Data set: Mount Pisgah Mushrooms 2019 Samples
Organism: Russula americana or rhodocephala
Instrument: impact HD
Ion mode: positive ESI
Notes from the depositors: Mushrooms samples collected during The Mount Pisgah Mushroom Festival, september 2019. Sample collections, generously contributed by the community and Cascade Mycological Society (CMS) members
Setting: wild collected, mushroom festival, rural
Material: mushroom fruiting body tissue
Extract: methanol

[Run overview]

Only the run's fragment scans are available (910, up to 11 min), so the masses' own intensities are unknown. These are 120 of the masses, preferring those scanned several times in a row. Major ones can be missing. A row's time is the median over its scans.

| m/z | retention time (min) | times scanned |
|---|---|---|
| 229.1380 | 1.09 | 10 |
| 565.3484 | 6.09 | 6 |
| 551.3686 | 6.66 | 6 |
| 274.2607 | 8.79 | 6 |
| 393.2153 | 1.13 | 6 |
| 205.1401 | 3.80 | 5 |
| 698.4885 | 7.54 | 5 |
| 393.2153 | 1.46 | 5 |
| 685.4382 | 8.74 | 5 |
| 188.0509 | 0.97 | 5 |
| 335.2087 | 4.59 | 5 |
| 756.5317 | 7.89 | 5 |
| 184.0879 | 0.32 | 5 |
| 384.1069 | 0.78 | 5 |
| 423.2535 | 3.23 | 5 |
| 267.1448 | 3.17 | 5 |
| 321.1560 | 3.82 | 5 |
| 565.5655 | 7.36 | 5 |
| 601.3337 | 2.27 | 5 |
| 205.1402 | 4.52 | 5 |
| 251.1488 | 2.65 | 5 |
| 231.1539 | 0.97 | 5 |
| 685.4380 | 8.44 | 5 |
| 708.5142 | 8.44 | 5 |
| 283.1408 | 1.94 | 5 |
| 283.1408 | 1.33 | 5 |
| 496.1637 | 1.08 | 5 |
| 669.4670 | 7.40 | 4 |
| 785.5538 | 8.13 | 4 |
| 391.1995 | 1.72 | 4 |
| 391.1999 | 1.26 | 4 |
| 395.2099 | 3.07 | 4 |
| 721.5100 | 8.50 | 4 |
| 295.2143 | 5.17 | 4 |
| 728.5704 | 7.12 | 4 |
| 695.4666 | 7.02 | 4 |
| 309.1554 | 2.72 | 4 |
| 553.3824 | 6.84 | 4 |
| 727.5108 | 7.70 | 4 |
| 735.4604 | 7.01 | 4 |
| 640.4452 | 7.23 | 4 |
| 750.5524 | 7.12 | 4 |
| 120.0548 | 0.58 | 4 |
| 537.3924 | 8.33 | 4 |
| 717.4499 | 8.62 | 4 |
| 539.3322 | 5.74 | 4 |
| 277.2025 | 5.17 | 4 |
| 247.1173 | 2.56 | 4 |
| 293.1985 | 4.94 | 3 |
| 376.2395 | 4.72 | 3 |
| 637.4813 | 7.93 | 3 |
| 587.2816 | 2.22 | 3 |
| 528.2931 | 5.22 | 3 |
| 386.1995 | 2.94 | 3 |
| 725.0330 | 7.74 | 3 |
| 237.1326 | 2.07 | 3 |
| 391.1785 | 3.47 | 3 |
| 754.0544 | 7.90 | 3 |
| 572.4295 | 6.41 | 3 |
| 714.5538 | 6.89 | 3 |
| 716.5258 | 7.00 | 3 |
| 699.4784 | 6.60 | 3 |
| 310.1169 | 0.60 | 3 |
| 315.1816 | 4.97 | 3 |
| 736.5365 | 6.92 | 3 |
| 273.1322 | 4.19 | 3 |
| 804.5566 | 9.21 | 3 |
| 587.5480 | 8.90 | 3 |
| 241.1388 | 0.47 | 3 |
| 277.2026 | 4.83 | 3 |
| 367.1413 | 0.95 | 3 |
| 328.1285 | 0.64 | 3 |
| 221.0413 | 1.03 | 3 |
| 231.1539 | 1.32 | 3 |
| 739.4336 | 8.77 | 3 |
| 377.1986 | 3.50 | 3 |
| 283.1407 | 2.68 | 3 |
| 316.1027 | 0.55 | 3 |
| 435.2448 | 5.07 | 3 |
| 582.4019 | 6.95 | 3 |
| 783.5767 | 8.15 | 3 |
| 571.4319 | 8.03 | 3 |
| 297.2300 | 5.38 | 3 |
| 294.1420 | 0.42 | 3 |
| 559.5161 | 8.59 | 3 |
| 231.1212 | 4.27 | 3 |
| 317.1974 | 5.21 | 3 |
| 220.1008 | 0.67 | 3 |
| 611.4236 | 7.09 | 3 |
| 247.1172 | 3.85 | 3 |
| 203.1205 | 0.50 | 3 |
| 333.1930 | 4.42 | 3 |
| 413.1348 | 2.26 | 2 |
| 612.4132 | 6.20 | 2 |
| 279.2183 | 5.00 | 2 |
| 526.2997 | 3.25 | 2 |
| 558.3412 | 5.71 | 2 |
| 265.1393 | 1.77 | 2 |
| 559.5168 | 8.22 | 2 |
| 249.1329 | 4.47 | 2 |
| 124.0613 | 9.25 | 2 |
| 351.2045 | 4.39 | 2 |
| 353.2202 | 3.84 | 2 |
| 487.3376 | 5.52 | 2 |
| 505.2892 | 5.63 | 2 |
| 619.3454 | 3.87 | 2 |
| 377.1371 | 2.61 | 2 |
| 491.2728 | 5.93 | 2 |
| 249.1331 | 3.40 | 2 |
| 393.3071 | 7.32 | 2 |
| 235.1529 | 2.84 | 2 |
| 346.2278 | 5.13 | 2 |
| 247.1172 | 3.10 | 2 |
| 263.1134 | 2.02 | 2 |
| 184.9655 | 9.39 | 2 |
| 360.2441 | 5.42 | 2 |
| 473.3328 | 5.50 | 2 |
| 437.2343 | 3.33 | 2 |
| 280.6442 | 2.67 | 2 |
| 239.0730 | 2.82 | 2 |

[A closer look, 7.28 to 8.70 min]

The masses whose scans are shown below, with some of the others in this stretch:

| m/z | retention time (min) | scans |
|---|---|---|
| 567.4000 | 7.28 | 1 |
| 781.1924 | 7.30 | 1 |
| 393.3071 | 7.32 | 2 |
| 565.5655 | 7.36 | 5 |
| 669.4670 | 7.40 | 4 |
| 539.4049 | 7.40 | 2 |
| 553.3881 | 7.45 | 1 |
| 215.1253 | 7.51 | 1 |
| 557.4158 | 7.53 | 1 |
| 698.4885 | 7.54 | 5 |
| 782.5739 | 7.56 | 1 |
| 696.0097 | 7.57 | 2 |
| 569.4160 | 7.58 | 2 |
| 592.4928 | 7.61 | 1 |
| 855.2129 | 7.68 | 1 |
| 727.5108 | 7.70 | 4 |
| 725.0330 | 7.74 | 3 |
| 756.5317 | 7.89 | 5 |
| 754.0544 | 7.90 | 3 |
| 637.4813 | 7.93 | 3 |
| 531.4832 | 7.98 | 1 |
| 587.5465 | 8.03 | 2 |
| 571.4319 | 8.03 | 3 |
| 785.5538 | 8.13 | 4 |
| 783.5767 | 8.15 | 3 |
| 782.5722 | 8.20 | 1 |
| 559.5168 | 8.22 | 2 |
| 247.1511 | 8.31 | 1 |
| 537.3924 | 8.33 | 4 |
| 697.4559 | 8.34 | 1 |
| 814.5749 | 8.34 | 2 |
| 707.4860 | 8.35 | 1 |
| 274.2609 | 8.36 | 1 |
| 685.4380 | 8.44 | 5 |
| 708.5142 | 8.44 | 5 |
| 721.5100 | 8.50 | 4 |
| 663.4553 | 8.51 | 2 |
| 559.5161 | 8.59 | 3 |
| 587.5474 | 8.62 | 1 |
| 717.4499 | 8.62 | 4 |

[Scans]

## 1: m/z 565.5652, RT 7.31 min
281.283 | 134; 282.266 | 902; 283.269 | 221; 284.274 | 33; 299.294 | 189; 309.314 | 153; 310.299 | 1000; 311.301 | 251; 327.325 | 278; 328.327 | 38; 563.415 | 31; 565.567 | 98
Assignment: Ranked ion formulas (unconfirmed): C36H73N2O2+, score 0.31. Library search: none.

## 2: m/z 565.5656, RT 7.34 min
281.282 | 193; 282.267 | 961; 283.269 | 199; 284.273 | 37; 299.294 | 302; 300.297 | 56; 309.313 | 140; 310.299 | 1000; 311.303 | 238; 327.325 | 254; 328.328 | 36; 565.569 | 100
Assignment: Ranked ion formulas (unconfirmed): C36H73N2O2+, score 0.09. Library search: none.

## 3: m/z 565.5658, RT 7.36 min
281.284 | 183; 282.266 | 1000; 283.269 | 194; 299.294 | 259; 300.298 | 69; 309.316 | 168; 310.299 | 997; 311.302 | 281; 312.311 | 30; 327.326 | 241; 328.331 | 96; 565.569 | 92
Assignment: Ranked ion formulas (unconfirmed): C36H73N2O2+, score 0.19. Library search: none.

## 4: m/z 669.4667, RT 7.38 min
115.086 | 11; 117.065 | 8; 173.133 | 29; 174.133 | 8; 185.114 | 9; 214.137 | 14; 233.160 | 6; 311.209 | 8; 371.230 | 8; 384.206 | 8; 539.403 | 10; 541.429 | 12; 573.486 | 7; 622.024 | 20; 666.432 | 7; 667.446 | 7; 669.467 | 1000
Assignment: Fragments with one fitting formula: 173.133 C13H17+, 117.065 C4H9N2O2+. No confident formula. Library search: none.

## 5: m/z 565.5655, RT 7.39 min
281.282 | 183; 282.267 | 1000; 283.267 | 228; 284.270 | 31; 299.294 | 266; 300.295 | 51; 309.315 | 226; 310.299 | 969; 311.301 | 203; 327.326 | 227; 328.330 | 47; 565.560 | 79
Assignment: Ranked ion formulas (unconfirmed): C36H73N2O2+, score 0.27. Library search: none.

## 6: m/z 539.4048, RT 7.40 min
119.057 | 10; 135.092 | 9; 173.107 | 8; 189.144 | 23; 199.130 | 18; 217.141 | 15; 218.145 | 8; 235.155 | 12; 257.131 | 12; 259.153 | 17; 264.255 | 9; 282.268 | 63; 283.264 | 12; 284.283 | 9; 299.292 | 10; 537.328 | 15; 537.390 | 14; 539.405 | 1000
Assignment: Fragments with one fitting formula: 135.092 C8H11N2+. No confident formula. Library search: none.

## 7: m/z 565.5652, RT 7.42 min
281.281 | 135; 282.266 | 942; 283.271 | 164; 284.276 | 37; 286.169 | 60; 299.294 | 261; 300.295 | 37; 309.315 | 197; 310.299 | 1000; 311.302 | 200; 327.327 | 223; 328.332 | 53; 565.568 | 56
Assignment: Ranked ion formulas (unconfirmed): C36H73N2O2+, score 0.12. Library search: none.

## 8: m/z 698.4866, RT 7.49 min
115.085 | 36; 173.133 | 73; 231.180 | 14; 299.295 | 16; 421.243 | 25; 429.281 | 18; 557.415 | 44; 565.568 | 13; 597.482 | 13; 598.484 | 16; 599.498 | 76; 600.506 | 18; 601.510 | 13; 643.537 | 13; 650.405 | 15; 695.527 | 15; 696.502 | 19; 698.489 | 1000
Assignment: Best ion formula, uncertain: C39H70O8P+. The selected precursor is its M+1 isotope peak.

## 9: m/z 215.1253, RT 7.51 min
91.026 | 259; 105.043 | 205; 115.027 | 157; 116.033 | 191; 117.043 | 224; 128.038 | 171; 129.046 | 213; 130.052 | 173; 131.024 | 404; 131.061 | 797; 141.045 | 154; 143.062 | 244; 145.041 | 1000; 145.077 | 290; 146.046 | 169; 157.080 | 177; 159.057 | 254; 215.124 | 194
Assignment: No confident formula. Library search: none.

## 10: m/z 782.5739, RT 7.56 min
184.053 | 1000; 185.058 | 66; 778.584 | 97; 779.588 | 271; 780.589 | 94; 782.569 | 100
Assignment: Best ion formula, uncertain: C44H81NO8P+. This ion alone may not settle the call.

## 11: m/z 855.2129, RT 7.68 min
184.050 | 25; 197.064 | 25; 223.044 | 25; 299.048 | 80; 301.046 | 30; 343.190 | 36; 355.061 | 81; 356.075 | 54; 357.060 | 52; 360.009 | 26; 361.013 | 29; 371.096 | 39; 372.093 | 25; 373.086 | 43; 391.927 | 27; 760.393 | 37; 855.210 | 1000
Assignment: Best ion formula, uncertain: C42H40NaO18+.
Assigned peaks:
184.050: C10H9NaO2+•
223.044: C7H11O8+
301.046: C17H10NaO4+
356.075: C15H16O10+•
360.009: C14H9NaO10+•
855.210: precursor

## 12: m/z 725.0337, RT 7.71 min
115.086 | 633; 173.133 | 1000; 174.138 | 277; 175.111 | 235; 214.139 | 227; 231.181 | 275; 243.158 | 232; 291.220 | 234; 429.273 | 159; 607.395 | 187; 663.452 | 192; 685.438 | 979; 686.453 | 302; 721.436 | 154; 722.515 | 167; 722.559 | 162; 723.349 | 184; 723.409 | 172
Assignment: Fragments with one fitting formula: 173.133 C13H17+, 115.086 C5H11N2O+. No confident formula. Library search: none.

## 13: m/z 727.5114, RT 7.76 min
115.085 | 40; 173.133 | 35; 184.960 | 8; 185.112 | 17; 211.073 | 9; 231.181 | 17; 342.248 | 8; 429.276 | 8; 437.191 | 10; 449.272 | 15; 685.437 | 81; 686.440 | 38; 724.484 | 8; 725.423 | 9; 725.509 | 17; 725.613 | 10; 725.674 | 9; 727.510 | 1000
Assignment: Fragments with one fitting formula: 173.133 C13H17+. No confident formula. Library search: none.

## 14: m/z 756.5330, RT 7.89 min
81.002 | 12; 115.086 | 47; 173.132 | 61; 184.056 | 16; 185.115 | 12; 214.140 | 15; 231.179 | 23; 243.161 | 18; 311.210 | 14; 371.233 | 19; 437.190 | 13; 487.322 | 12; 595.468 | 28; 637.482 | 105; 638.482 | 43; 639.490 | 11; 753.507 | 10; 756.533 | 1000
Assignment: Fragments with one fitting formula: 173.132 C13H17+, 115.086 C5H11N2O+. No confident formula. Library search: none.

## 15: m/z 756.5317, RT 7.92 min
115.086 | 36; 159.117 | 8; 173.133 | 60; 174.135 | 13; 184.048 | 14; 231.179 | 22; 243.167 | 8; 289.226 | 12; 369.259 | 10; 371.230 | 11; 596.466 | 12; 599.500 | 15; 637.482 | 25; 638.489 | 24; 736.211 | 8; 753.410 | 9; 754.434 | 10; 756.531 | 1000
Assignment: Fragments with one fitting formula: 173.133 C13H17+, 159.117 C12H15+, 115.086 C5H11N2O+. No confident formula. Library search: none.

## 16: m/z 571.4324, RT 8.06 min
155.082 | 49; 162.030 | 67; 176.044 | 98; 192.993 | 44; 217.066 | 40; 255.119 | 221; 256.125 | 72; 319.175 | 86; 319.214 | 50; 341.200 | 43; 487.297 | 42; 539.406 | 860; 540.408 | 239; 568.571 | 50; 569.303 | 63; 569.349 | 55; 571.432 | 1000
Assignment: Neutral losses: CH4O to 539.406. Fragments with one fitting formula: 155.082 C7H11N2O2+. No confident formula. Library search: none.

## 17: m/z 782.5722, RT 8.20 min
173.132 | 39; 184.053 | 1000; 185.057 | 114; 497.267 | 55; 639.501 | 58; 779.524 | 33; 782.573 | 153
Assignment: Best ion formula, uncertain: C44H81NO8P+. This ion alone may not settle the call.

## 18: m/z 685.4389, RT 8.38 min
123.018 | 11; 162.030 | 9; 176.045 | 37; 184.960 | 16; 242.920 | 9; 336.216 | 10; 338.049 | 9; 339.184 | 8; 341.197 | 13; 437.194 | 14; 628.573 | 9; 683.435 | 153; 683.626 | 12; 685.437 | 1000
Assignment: Best ion formula, uncertain: C42H63NaO4P+. This ion alone may not settle the call.

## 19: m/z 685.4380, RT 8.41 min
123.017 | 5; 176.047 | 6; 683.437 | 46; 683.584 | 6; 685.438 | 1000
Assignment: Best ion formula, uncertain: C42H63NaO4P+. This ion alone may not settle the call.

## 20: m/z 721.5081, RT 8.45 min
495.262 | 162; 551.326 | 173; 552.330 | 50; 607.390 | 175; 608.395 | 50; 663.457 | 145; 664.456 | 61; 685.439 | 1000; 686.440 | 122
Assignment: Best ion formula, uncertain: C44H70N2O4P+. This ion alone may not settle the call. Much of the strong signal is not assigned to this ion.

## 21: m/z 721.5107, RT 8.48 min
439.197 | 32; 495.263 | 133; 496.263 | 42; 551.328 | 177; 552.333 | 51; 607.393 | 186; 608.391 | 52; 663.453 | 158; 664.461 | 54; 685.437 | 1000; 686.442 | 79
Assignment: Best ion formula, uncertain: C44H70N2O4P+. This ion alone may not settle the call. Much of the strong signal is not assigned to this ion.

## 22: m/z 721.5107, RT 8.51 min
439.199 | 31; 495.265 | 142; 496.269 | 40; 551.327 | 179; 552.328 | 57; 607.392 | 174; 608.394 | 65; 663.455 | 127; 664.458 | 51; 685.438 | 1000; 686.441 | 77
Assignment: Best ion formula, uncertain: C44H70N2O4P+. This ion alone may not settle the call. Much of the strong signal is not assigned to this ion.

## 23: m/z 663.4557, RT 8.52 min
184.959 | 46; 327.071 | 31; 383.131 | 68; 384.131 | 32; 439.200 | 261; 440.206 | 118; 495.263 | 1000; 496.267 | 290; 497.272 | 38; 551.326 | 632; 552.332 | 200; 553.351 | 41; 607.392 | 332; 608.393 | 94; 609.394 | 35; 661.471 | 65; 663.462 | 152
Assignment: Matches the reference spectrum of Tris(2,4-di-tert-butylphenyl)phosphate. Formula C42H63O4P, ion [M+H]+, structure CC(C)(C)c1ccc(OP(=O)(Oc2ccc(C(C)(C)C)cc2C(C)(C)C)Oc2ccc(C(C)(C)C)cc2C(C)(C)C)c(C(C)(C)C)c1. Class: Organic acids and derivatives > Organic phosphoric acids and derivatives.
Assigned peaks:
495.263: C30H40O4P+ (C12H24 lost)
551.326: C34H48O4P+ (C8H16 lost)
607.392: C38H56O4P+ (C4H8 lost)

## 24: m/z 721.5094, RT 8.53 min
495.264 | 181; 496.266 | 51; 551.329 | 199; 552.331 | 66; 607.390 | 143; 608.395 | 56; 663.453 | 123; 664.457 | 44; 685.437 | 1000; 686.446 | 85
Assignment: Best ion formula, uncertain: C44H70N2O4P+. This ion alone may not settle the call. Much of the strong signal is not assigned to this ion.

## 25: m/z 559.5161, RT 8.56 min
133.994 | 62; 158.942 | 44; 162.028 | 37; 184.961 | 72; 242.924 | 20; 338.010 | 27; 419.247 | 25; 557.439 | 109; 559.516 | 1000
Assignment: Reads as inorganic or metal-containing ion. A better scan would help confirm this.

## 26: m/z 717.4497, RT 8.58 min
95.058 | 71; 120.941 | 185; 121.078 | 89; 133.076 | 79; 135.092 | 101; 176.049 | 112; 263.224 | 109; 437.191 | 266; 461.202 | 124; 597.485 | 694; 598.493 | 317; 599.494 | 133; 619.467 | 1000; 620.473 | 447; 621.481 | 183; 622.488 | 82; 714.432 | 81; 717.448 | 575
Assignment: Likely the lipid PA 36:5 (C39H67O8P, [M+Na]+).
Assigned peaks:
597.485: C37H66NaO4+ (C2HO4P lost)
598.493: C37H67NaO4+•
619.467: C39H64NaO4+ (H3PO4 lost)
717.448: precursor

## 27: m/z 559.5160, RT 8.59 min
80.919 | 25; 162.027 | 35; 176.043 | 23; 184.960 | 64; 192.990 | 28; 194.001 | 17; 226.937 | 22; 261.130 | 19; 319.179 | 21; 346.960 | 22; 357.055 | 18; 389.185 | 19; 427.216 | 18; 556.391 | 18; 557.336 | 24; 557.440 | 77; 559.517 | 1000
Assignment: Reads as inorganic or metal-containing ion. A better scan would help confirm this.

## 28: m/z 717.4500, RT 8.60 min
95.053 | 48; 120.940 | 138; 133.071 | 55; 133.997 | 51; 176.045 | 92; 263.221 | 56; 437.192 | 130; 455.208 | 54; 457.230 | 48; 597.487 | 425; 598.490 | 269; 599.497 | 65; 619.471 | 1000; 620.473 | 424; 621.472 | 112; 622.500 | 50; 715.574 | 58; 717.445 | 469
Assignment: Likely the lipid PA 36:5 (C39H67O8P, [M+Na]+).
Assigned peaks:
263.221: C14H31O4+
457.230: C21H39NaO7P+
597.487: C37H66NaO4+ (C2HO4P lost)
598.490: C37H67NaO4+•
619.471: C39H64NaO4+ (H3PO4 lost)
717.445: precursor

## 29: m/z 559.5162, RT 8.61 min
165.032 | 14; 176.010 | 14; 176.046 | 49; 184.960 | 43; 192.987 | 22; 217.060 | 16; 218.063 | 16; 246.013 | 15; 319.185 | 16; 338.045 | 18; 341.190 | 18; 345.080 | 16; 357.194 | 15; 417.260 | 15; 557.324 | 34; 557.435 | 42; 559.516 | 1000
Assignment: Reads as inorganic or metal-containing ion. A better scan would help confirm this.

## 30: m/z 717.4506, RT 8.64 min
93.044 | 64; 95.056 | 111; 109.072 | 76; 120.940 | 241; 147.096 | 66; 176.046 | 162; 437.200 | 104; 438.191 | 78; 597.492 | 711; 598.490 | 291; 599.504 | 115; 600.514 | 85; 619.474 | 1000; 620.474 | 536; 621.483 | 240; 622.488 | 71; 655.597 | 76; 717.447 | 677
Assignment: Best ion formula, uncertain: C39H67NaO8P+. A better scan would help confirm this.

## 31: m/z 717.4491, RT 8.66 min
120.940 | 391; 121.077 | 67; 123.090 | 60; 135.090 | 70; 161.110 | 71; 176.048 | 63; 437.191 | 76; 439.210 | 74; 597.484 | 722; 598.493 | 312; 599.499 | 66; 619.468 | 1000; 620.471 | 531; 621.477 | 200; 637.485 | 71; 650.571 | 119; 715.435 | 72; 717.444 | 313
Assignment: Likely the lipid PA 36:5 (C39H67O8P, [M+Na]+).
Assigned peaks:
597.484: C37H66NaO4+ (C2HO4P lost)
598.493: C37H67NaO4+•
619.468: C39H64NaO4+ (H3PO4 lost)
717.444: precursor

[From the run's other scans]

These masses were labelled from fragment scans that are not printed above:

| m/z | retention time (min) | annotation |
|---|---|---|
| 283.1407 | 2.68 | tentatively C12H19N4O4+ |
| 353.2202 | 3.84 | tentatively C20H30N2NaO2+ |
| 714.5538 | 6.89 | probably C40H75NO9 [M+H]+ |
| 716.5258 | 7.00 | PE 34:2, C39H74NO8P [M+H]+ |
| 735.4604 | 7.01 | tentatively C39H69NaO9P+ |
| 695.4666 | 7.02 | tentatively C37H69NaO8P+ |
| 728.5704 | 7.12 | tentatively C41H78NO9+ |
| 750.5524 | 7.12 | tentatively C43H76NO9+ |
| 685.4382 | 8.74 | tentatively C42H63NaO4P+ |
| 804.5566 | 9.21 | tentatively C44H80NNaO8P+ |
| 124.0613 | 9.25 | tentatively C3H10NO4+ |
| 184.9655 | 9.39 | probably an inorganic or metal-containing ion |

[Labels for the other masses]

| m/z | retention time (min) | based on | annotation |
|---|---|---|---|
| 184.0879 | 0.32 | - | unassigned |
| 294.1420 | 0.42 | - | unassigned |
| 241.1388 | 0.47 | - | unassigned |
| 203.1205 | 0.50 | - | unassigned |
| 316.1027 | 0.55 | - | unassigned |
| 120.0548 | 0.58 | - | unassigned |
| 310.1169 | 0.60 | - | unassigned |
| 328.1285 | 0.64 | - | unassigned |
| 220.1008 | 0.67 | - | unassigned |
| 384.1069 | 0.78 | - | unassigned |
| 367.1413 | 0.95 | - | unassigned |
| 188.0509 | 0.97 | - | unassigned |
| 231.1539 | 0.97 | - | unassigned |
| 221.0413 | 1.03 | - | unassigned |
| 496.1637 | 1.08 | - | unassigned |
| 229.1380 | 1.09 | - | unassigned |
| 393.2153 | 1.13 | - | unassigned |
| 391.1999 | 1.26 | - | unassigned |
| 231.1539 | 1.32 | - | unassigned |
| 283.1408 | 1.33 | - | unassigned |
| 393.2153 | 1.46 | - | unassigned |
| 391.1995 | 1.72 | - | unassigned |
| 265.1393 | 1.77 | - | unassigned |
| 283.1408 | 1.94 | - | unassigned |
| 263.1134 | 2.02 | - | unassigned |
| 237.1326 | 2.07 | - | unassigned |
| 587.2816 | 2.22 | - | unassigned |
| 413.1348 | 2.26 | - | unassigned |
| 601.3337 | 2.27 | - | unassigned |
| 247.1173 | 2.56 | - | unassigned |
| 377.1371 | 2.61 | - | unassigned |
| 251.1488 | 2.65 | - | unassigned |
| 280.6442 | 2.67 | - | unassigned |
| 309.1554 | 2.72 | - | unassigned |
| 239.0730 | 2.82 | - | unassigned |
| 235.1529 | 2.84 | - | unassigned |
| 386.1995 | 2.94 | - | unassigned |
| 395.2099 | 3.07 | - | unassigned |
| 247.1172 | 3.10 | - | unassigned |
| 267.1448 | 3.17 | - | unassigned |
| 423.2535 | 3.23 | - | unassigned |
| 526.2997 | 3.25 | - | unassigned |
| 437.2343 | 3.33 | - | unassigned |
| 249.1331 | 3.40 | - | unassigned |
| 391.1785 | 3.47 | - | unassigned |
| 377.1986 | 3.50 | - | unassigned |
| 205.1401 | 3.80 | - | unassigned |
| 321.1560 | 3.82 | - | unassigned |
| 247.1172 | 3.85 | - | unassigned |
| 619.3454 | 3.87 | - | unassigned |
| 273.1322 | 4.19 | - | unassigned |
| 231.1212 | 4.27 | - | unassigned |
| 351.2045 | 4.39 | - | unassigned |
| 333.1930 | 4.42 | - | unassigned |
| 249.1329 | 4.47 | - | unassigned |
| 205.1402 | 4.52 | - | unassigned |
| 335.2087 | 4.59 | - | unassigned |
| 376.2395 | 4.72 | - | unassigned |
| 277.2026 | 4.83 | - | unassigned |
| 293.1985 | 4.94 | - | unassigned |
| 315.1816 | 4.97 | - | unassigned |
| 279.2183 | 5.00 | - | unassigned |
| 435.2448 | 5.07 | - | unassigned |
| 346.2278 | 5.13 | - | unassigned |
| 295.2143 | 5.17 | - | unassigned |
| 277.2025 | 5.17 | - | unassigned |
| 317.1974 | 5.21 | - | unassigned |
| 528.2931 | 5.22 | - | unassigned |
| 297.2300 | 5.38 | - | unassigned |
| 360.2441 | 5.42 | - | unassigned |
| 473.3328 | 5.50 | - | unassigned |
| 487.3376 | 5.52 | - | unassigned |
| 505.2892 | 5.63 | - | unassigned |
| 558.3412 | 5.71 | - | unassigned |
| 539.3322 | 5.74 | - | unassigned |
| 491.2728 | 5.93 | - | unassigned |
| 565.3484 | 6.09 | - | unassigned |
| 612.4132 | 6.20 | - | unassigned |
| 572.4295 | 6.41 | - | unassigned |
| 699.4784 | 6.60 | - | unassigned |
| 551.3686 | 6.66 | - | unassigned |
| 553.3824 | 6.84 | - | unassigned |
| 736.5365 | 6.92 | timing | probably [M+Na]+ of the molecule that gives 714.5538 (C40H75NO9) |
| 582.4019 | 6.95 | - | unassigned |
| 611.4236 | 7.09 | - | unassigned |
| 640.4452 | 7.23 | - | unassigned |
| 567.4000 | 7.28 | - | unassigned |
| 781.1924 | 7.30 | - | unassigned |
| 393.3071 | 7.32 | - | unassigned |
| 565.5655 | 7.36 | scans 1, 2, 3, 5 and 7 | unassigned |
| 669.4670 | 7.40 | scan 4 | unassigned |
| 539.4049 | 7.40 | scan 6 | unassigned |
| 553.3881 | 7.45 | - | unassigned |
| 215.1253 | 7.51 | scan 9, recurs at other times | unassigned (perhaps background, or a peak's tail) |
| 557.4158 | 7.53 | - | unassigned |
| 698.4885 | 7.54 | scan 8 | perhaps an isotope peak of C39H70O8P+ |
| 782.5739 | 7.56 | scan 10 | tentatively C44H81NO8P+ |
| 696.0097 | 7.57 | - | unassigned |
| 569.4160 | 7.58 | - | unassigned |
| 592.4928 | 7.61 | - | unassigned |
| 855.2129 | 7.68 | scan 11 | tentatively C42H40NaO18+ |
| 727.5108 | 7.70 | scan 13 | unassigned |
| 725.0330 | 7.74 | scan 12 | unassigned |
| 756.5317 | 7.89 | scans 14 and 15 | unassigned |
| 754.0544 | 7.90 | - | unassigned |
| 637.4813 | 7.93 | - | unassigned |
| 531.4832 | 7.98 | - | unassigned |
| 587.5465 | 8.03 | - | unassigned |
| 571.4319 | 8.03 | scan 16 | unassigned |
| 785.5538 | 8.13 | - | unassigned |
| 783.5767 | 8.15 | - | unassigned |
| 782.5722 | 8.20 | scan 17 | tentatively C44H81NO8P+ |
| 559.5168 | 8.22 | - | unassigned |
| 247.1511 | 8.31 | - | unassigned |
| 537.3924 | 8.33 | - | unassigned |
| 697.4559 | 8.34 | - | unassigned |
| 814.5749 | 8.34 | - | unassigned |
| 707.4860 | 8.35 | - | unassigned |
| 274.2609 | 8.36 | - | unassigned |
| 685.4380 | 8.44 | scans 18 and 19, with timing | probably [M+Na]+ of the molecule that gives 663.4553 (putatively Tris(2,4-di-tert-butylphenyl)phosphate), usually a lab contaminant |
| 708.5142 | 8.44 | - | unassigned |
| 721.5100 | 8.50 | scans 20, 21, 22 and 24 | tentatively C44H70N2O4P+ (the spectrum may be mixed) |
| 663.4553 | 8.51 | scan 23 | putatively Tris(2,4-di-tert-butylphenyl)phosphate, C42H63O4P [M+H]+, usually a lab contaminant |
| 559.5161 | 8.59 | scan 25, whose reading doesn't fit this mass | unassigned |
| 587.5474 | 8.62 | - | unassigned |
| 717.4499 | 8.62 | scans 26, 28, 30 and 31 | likely PA 36:5, C39H67O8P [M+Na]+ |
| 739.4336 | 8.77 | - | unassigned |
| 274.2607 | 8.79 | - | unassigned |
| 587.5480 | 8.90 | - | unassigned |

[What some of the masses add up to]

- At 6.89 min, 2 masses probably come from one molecule, C40H75NO9: 714.5538 [M+H]+ and 736.5365 [M+Na]+.
- At 8.51 min, 2 masses probably come from one molecule, putatively Tris(2,4-di-tert-butylphenyl)phosphate (C42H63O4P), usually a lab contaminant: 663.4553 [M+H]+ and 685.4380 [M+Na]+.